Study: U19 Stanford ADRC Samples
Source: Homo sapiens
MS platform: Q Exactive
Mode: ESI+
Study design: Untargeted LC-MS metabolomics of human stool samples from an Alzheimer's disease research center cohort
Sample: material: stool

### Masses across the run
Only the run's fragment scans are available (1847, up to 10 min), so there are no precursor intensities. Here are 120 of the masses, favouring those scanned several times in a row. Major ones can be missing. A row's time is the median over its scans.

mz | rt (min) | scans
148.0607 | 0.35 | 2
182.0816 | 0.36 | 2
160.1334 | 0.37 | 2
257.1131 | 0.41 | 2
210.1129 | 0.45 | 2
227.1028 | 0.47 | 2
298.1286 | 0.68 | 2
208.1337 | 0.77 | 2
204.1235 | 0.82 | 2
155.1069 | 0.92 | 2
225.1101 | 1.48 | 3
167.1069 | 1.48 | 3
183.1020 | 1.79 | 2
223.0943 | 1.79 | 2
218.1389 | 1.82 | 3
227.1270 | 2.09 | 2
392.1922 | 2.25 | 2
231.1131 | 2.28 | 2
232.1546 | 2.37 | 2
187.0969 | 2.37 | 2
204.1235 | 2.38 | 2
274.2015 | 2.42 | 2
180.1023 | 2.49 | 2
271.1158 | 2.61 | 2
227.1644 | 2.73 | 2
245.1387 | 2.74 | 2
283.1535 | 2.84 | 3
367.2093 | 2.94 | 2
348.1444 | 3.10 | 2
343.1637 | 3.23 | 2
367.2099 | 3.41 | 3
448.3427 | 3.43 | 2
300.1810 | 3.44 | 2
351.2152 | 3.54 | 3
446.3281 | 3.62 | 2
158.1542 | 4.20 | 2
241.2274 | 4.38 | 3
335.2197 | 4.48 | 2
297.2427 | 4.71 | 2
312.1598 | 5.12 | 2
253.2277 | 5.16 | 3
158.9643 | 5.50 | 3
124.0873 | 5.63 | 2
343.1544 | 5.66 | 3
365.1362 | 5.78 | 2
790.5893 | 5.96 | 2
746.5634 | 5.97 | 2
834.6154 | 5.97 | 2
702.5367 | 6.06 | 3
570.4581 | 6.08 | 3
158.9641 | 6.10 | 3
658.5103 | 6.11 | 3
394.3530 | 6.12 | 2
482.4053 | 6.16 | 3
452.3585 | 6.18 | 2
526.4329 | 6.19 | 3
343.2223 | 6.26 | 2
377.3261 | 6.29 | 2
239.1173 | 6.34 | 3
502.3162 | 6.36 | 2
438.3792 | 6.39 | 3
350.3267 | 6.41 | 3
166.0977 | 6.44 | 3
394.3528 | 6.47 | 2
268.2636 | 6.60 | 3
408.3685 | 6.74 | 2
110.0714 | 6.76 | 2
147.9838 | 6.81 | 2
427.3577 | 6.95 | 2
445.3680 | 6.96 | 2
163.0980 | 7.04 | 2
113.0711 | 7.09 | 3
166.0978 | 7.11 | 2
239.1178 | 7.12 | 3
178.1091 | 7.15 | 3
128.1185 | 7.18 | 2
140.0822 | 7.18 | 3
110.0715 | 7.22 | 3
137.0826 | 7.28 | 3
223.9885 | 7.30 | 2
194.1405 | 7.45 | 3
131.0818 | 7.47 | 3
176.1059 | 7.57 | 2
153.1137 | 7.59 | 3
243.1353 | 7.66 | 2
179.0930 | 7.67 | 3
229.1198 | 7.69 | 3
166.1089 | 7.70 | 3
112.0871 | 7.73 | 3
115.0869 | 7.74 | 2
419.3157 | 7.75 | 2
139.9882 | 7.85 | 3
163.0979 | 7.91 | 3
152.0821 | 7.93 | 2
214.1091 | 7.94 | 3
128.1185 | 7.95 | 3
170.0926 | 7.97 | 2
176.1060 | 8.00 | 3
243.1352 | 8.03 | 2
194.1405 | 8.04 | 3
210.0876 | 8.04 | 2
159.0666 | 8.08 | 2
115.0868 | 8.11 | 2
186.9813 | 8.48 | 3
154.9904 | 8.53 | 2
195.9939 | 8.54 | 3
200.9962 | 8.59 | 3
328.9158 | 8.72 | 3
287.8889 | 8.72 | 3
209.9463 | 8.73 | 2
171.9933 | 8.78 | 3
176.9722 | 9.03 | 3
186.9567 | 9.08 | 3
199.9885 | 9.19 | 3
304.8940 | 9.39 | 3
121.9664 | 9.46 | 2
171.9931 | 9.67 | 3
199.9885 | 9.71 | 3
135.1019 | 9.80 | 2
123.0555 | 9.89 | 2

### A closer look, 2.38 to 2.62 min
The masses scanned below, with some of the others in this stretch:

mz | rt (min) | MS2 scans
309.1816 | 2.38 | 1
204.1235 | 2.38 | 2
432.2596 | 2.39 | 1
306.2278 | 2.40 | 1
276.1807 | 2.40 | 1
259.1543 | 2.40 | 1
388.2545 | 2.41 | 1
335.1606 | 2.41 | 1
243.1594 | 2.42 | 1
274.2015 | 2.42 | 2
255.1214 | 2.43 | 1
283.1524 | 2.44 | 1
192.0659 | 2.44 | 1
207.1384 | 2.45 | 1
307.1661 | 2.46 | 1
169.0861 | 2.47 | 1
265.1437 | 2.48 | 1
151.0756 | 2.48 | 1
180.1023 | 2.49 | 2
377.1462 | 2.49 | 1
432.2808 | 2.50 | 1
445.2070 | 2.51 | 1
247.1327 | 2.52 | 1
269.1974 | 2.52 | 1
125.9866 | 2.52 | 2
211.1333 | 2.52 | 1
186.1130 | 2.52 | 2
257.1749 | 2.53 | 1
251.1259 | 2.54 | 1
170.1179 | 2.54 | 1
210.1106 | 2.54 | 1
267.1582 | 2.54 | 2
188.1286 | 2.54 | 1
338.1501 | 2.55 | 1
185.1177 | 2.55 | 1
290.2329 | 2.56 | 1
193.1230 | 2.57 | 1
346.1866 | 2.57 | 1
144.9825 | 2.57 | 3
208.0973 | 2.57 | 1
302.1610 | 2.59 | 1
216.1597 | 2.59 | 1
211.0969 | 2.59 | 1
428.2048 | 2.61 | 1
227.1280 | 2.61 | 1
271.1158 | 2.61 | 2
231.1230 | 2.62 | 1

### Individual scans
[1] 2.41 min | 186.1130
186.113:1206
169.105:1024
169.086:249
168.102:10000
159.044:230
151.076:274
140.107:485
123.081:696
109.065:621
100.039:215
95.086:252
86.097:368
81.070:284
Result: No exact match. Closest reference: Metaraminol, CC(N)C(O)c1cccc(O)c1 ([M+H]+ 168.1019), shifted by +18.0106 (+H2O). That gives C9H16NO3+. Probably water added: a hydrated form, or a less dehydrated ion of the same compound; the site is not known. The scaffold is a hypothesis.
Assigned peaks: 186.113 = precursor; 168.102 = C9H14NO2+; 151.076 = C9H11O2+; 123.081 = C8H11O+; 109.065 = C7H9O+; 81.070 = C6H9+

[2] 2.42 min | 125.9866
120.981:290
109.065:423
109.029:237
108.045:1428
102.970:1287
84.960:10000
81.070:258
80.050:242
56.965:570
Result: Likely calcium adduct ion: CaC3H4NO2+.

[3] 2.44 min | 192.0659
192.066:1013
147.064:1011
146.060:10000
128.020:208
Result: Tentatively 5-hydroxyindole-3-acetic acid, O=C(O)Cc1c[nH]c2ccc(O)cc12 (C10H9NO3, [M+H]+).
Structure candidates for C10H9NO3 [M+H]+, most likely first: 5-hydroxyindole-3-acetic acid, O=C(O)Cc1c[nH]c2ccc(O)cc12 56%; (2-oxo-2,3-dihydro-1H-indol-3-yl)acetic acid, O=C(O)CC1C(O)=Nc2ccccc21 7%; something else 37%
Assigned peaks: 192.066 = precursor; 146.060 = C9H8NO+

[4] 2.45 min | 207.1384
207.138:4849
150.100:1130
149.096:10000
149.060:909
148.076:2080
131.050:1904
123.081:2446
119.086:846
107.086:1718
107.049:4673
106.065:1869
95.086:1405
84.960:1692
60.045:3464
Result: Composition C13H19O2+; not identified further.
Assigned peaks: 207.138 = precursor; 149.096 = C10H13O+; 149.060 = C9H9O2+; 123.081 = C8H11O+; 119.086 = C9H11+; 107.086 = C8H11+; 107.049 = C7H7O+; 95.086 = C7H11+

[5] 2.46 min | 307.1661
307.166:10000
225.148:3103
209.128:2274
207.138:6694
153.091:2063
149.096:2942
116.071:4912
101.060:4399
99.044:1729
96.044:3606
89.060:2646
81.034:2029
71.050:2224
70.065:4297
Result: Best ion formula, uncertain: C16H23N2O4+.
Assigned peaks: 307.166 = precursor; 225.148 = C13H21O3+; 209.128 = C11H17N2O2+; 207.138 = C13H19O2+; 153.091 = C9H13O2+; 149.096 = C10H13O+; 116.071 = C5H10NO2+; 101.060 = C5H9O2+; 99.044 = C5H7O2+; 96.044 = C5H6NO+; 81.034 = C5H5O+; 71.050 = C4H7O+; 70.065 = C4H8N+

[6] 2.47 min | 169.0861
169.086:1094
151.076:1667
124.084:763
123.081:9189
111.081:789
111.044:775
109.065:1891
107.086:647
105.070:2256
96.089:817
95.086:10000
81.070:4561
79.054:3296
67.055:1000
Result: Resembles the [M+H]+ spectrum of Terrein (CCCC1CC(=O)C(=O)C1=O, m/z 155.0703); the precursor differs by +CH2. Likely C9H12O3, observed as [M+H]+. Likely change: one more CH2 (methylated form or homolog). The formula is firmer than the structure.
Assigned peaks: 169.086 = precursor; 151.076 = C9H11O2+; 123.081 = C8H11O+; 111.081 = C7H11O+; 111.044 = C6H7O2+; 109.065 = C7H9O+; 107.086 = C8H11+; 105.070 = C8H9+; 95.086 = C7H11+; 81.070 = C6H9+; 79.054 = C6H7+; 67.055 = C5H7+

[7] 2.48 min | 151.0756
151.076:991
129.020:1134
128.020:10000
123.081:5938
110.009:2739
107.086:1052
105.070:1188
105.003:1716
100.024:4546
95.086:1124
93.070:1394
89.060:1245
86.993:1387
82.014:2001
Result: Composition C9H11O2+; not identified further. Some main peaks are unassigned, so the spectrum may be mixed.

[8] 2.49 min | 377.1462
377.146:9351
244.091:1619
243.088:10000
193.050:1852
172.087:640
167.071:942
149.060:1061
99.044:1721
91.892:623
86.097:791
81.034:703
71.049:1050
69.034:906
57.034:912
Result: Likely Riboflavin, Cc1cc2nc3c(=O)[nH]c(=O)nc-3n(CC(O)C(O)C(O)CO)c2cc1C (C17H20N4O6, [M+H]+). Likely class: Pteridines and derivatives.
Structure candidates for C17H20N4O6 [M+H]+, most likely first: Riboflavin, Cc1cc2nc3c(=O)[nH]c(=O)nc-3n(CC(O)C(O)C(O)CO)c2cc1C 85%; something else 15%
Assigned peaks: 377.146 = precursor; 193.050 = C10H9O4+; 172.087 = C10H10N3+; 167.071 = C9H11O3+; 149.060 = C9H9O2+; 99.044 = C5H7O2+; 86.097 = C5H12N+; 81.034 = C5H5O+; 71.049 = C4H7O+; 69.034 = C4H5O+; 57.034 = C3H5O+

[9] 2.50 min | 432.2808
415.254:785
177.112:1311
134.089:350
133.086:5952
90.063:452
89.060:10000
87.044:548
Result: Likely Nonaethylene glycol, OCCOCCOCCOCCOCCOCCOCCOCCOCCO (C18H38O10, [M+NH4]+).
Structure candidates for C18H38O10 [M+NH4]+, most likely first: Nonaethylene glycol, OCCOCCOCCOCCOCCOCCOCCOCCOCCO 88%; something else 12%
Assigned peaks: 415.254 = C18H39O10+; 177.112 = C8H17O4+ (piece *CCOCCOCCOCCO); 133.086 = C6H13O3+ (piece *CCOCCOCCO); 89.060 = C4H9O2+ (piece *CCOCCO); 87.044 = C4H7O2+

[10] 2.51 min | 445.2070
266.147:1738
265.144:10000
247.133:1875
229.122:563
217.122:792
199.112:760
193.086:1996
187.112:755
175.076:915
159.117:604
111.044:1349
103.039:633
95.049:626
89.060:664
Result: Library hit: C1(CO)OC(OC2CC3(C)COC(C)(C2)C3(O)C=CC(C)=CC(=O)O)C(O)C(O)C1O; C21H32O10; [M+H]+. Regioisomers cannot be ruled out by MS2.
Assigned peaks: 265.144 = C15H21O4+; 247.133 = C15H19O3+; 229.122 = C15H17O2+; 217.122 = C14H17O2+; 199.112 = C14H15O+; 193.086 = C11H13O3+; 187.112 = C13H15O+; 175.076 = C11H11O2+; 159.117 = C12H15+; 111.044 = C6H7O2+; 95.049 = C6H7O+

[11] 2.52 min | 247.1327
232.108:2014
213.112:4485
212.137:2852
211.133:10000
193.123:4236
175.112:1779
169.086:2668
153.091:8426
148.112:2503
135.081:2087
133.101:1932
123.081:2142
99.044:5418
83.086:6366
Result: Composition C15H19O3+; not identified further.
Assigned peaks: 193.123 = C12H17O2+; 175.112 = C12H15O+; 169.086 = C9H13O3+; 153.091 = C9H13O2+; 135.081 = C9H11O+; 133.101 = C10H13+; 123.081 = C8H11O+; 99.044 = C5H7O2+; 83.086 = C6H11+

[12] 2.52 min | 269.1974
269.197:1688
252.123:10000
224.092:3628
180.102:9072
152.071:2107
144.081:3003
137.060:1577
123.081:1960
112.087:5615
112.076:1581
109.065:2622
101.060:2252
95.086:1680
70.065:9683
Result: Small ions: 152.071 C8H10NO2+, 112.087 C5H10N3+, 112.076 C6H10NO+, 95.086 C7H11+, 70.065 C4H8N+. Possible markers: 70.065 (proline immonium). No confident formula. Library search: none.

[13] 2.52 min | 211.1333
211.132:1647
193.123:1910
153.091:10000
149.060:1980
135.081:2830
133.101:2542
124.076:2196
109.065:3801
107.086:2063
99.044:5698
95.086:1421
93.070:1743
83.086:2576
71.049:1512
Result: Composition C12H19O3+; not identified further.
Assigned peaks: 211.132 = precursor; 193.123 = C12H17O2+; 153.091 = C9H13O2+; 149.060 = C9H9O2+; 135.081 = C9H11O+; 133.101 = C10H13+; 109.065 = C7H9O+; 107.086 = C8H11+; 99.044 = C5H7O2+; 95.086 = C7H11+; 93.070 = C7H9+; 83.086 = C6H11+; 71.049 = C4H7O+

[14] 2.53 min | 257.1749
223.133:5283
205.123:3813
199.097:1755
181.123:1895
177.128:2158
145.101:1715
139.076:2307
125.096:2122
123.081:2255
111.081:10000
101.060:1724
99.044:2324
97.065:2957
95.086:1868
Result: Composition C14H25O4+; not identified further.
Assigned peaks: 223.133 = C13H19O3+; 205.123 = C13H17O2+; 199.097 = C10H15O4+; 181.123 = C11H17O2+; 177.128 = C12H17O+; 145.101 = C11H13+; 139.076 = C8H11O2+; 125.096 = C8H13O+; 123.081 = C8H11O+; 111.081 = C7H11O+; 101.060 = C5H9O2+; 99.044 = C5H7O2+; 97.065 = C6H9O+; 95.086 = C7H11+

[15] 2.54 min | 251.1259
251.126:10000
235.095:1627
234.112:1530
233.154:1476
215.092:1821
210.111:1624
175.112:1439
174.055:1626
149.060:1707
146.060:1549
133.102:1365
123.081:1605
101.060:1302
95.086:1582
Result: Ion C12H20NaO4+, likely [M+Na]+ of C12H20O4; structure open. A better scan would help confirm this.
Assigned peaks: 251.126 = precursor; 235.095 = C11H16NaO4+; 175.112 = C12H15O+; 149.060 = C9H9O2+; 133.102 = C10H13+; 123.081 = C8H11O+; 101.060 = C5H9O2+; 95.086 = C7H11+

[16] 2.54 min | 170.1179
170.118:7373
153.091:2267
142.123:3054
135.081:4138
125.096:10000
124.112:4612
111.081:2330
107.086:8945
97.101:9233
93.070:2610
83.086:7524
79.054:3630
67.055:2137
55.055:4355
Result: Composition C9H16NO2+; not identified further.
Assigned peaks: 170.118 = precursor; 153.091 = C9H13O2+; 142.123 = C8H16NO+; 135.081 = C9H11O+; 125.096 = C8H13O+; 124.112 = C8H14N+; 111.081 = C7H11O+; 107.086 = C8H11+; 97.101 = C7H13+; 93.070 = C7H9+; 83.086 = C6H11+; 79.054 = C6H7+; 67.055 = C5H7+; 55.055 = C4H7+

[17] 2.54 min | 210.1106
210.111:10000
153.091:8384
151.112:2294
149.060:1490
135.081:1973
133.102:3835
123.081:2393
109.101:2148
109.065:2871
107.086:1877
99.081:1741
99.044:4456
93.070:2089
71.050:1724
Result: Small ions: 109.101 C8H13+, 99.081 C6H11O+, 99.044 C5H7O2+, 71.050 C4H7O+. No confident formula. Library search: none.

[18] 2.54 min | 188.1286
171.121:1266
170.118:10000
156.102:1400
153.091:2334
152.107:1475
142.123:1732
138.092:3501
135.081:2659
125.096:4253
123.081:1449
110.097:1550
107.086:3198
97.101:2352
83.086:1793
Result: Ion C9H18NO3+, likely [M+H]+ of C9H17NO3; structure open.
Structure candidates for C9H17NO3 [M+H]+, most likely first: 9-amino-9-oxononanoic acid, NC(=O)CCCCCCCC(=O)O 52%; 8-amino-7-oxononanoic acid, CC(N)C(=O)CCCCCC(=O)O 7%; 8-amino-2-methyl-8-oxooctanoic acid, CC(CCCCCC(N)=O)C(=O)O 5%; something else 36%
Assigned peaks: 170.118 = C9H16NO2+; 156.102 = C8H14NO2+; 153.091 = C9H13O2+; 152.107 = C9H14NO+; 142.123 = C8H16NO+; 138.092 = C8H12NO+; 135.081 = C9H11O+; 125.096 = C8H13O+; 123.081 = C8H11O+; 110.097 = C7H12N+; 107.086 = C8H11+; 97.101 = C7H13+; 83.086 = C6H11+

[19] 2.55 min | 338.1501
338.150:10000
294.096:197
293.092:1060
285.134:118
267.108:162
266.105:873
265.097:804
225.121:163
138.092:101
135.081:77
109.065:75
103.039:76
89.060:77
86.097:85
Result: Likely Zolpidem carboxylic acid, Cc1ccc2nc(-c3ccc(C(=O)O)cc3)c(CC(=O)N(C)C)n2c1 (C19H19N3O3, [M+H]+). Likely class: Azoles.
Structure candidates for C19H19N3O3 [M+H]+, most likely first: Zolpidem carboxylic acid, Cc1ccc2nc(-c3ccc(C(=O)O)cc3)c(CC(=O)N(C)C)n2c1 83%; Cc1ccc(-c2nc3ccc(C(=O)O)cn3c2CC(=O)N(C)C)cc1 9%; something else 8%
Assigned peaks: 338.150 = precursor; 293.092 = C17H13N2O3+; 266.105 = C16H14N2O2+•; 265.097 = C16H13N2O2+ (piece *Cc1c(-c2ccc(C(=O)O)cc2)nc2ccc(C)cn12); 138.092 = C8H12NO+; 135.081 = C9H11O+; 109.065 = C7H9O+; 103.039 = C4H7O3+; 86.097 = C5H12N+

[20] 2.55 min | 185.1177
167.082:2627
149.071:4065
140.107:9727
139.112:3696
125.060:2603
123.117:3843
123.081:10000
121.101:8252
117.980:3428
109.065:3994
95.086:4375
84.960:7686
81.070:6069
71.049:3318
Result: Ion C10H17O3+, likely [M+H]+ of C10H16O3; structure open.
Assigned peaks: 139.112 = C9H15O+; 125.060 = C7H9O2+; 123.117 = C9H15+; 123.081 = C8H11O+; 121.101 = C9H13+; 109.065 = C7H9O+; 95.086 = C7H11+; 81.070 = C6H9+; 71.049 = C4H7O+

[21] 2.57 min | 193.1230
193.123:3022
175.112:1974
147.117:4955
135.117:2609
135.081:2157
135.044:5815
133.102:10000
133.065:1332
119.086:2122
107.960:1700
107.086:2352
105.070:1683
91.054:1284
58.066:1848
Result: Ion C12H17O2+, likely [M+H]+ of C12H16O2; structure open.
Assigned peaks: 193.123 = precursor; 175.112 = C12H15O+; 147.117 = C11H15+; 135.117 = C10H15+; 135.081 = C9H11O+; 135.044 = C8H7O2+; 133.102 = C10H13+; 133.065 = C9H9O+; 119.086 = C9H11+; 107.086 = C8H11+; 105.070 = C8H9+; 91.054 = C7H7+

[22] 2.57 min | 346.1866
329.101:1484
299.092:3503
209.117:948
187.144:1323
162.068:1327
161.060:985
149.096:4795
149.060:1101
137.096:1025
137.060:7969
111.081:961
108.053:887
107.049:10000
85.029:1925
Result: [M+NH4]+ of C16H24O7; probably CC(O)CCc1ccc(OC2OC(CO)C(O)C(O)C2O)cc1 or a near isomer.
Assigned peaks: 209.117 = C12H17O3+; 162.068 = C10H10O2+•; 161.060 = C10H9O2+; 149.096 = C10H13O+; 149.060 = C9H9O2+; 137.096 = C9H13O+; 137.060 = C8H9O2+; 111.081 = C7H11O+; 107.049 = C7H7O+; 85.029 = C4H5O2+

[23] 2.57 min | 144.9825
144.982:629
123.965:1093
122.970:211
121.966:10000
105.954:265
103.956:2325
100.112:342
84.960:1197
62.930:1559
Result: Reads as inorganic or metal-containing ion.

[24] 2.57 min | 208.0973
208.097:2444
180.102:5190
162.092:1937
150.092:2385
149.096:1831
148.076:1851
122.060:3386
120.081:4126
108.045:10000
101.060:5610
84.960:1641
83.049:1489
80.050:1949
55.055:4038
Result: Composition C11H14NO3+; not identified further.
Assigned peaks: 208.097 = precursor; 180.102 = C10H14NO2+; 162.092 = C10H12NO+; 150.092 = C9H12NO+; 149.096 = C10H13O+; 148.076 = C9H10NO+; 122.060 = C7H8NO+; 120.081 = C8H10N+; 108.045 = C6H6NO+; 101.060 = C5H9O2+; 83.049 = C5H7O+; 80.050 = C5H6N+; 55.055 = C4H7+

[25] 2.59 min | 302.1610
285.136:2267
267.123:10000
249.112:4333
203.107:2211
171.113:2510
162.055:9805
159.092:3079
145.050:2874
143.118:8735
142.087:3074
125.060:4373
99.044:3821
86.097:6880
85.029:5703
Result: Composition C14H24NO6+; not identified further.
Assigned peaks: 267.123 = C14H19O5+; 249.112 = C14H17O4+; 203.107 = C13H15O2+; 162.055 = C9H8NO2+; 145.050 = C6H9O4+; 125.060 = C7H9O2+; 99.044 = C5H7O2+; 85.029 = C4H5O2+

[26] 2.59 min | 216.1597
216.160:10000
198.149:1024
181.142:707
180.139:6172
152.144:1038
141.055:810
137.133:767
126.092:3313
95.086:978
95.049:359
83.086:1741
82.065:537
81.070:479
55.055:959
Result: Composition C11H22NO3+; not identified further.
Assigned peaks: 216.160 = precursor; 198.149 = C11H20NO2+; 180.139 = C11H18NO+; 152.144 = C10H18N+; 137.133 = C10H17+; 126.092 = C7H12NO+; 95.086 = C7H11+; 95.049 = C6H7O+; 83.086 = C6H11+; 82.065 = C5H8N+; 81.070 = C6H9+; 55.055 = C4H7+

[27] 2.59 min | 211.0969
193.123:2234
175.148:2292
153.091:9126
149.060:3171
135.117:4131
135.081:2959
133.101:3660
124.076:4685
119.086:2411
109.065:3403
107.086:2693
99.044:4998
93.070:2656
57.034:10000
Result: Composition C11H15O4+; not identified further.
Assigned peaks: 153.091 = C9H13O2+; 149.060 = C9H9O2+; 135.081 = C9H11O+; 133.101 = C10H13+; 119.086 = C9H11+; 109.065 = C7H9O+; 107.086 = C8H11+; 99.044 = C5H7O2+; 93.070 = C7H9+; 57.034 = C3H5O+

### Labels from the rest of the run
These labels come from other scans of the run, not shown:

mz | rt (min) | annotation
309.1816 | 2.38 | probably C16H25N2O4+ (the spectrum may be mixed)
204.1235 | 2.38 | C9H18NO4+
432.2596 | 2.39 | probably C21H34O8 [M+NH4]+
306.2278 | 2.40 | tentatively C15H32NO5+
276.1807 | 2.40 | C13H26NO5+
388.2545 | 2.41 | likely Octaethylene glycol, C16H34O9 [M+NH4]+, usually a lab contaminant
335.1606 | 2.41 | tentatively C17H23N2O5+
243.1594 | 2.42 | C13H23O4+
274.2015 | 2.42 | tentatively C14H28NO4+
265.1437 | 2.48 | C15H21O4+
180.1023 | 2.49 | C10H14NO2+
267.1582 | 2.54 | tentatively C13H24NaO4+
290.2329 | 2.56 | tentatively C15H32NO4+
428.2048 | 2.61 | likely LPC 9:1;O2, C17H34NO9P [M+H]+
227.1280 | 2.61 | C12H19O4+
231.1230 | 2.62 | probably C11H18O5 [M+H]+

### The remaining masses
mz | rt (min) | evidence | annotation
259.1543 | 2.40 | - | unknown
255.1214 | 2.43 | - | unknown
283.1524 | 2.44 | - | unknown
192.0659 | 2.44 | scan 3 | tentatively 5-hydroxyindole-3-acetic acid, C10H9NO3 [M+H]+
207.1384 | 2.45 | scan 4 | C13H19O2+
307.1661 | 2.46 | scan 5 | tentatively C16H23N2O4+
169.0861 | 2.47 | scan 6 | probably C9H12O3 [M+H]+
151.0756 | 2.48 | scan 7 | probably C9H11O2+ (the spectrum may be mixed)
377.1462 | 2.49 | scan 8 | likely Riboflavin, C17H20N4O6 [M+H]+
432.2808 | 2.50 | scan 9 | likely Nonaethylene glycol, C18H38O10 [M+NH4]+, usually a lab contaminant
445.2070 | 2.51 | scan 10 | putatively CC(C=CC1(O)C2(C)COC1(C)CC(OC1OC(CO)C(O)C(O)C1O)C2)=CC(=O)O or an isomer, C21H32O10 [M+H]+
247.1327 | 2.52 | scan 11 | C15H19O3+
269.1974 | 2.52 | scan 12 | unknown
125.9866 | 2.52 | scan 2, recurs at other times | probably a calcium adduct ion (perhaps background, or a peak's tail)
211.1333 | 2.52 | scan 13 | C12H19O3+
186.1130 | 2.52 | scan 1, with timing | probably [M+NH4]+ of the molecule that gives 169.0861 (C9H12O3)
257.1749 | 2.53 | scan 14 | C14H25O4+
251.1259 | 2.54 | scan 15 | probably C12H20O4 [M+Na]+
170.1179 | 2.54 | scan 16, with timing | probably [M+H-H2O]+ of the molecule that gives 188.1286 (C9H17NO3)
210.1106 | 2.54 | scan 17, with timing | probably [M+Na]+ of the molecule that gives 188.1286 (C9H17NO3)
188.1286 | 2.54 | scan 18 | probably C9H17NO3 [M+H]+
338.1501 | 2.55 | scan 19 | likely Zolpidem carboxylic acid, C19H19N3O3 [M+H]+
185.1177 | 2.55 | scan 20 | probably C10H16O3 [M+H]+
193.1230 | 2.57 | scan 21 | probably C12H16O2 [M+H]+
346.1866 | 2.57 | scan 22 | likely CC(O)CCc1ccc(OC2OC(CO)C(O)C(O)C2O)cc1 or an isomer, C16H24O7 [M+NH4]+
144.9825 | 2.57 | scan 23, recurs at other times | probably an inorganic or metal-containing ion (perhaps background, or a peak's tail)
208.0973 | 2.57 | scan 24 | C11H14NO3+
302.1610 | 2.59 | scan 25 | C14H24NO6+
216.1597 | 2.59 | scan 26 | C11H22NO3+
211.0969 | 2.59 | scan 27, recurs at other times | C11H15O4+ (perhaps background, or a peak's tail)
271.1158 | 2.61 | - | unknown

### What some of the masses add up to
- At 2.47 min, 2 masses probably come from one molecule, C9H12O3: 169.0861 [M+H]+ and 186.1130 [M+NH4]+.
- At 2.54 min, 3 masses probably come from one molecule, C9H17NO3: 188.1286 [M+H]+, 210.1106 [M+Na]+ and 170.1179 [M+H-H2O]+.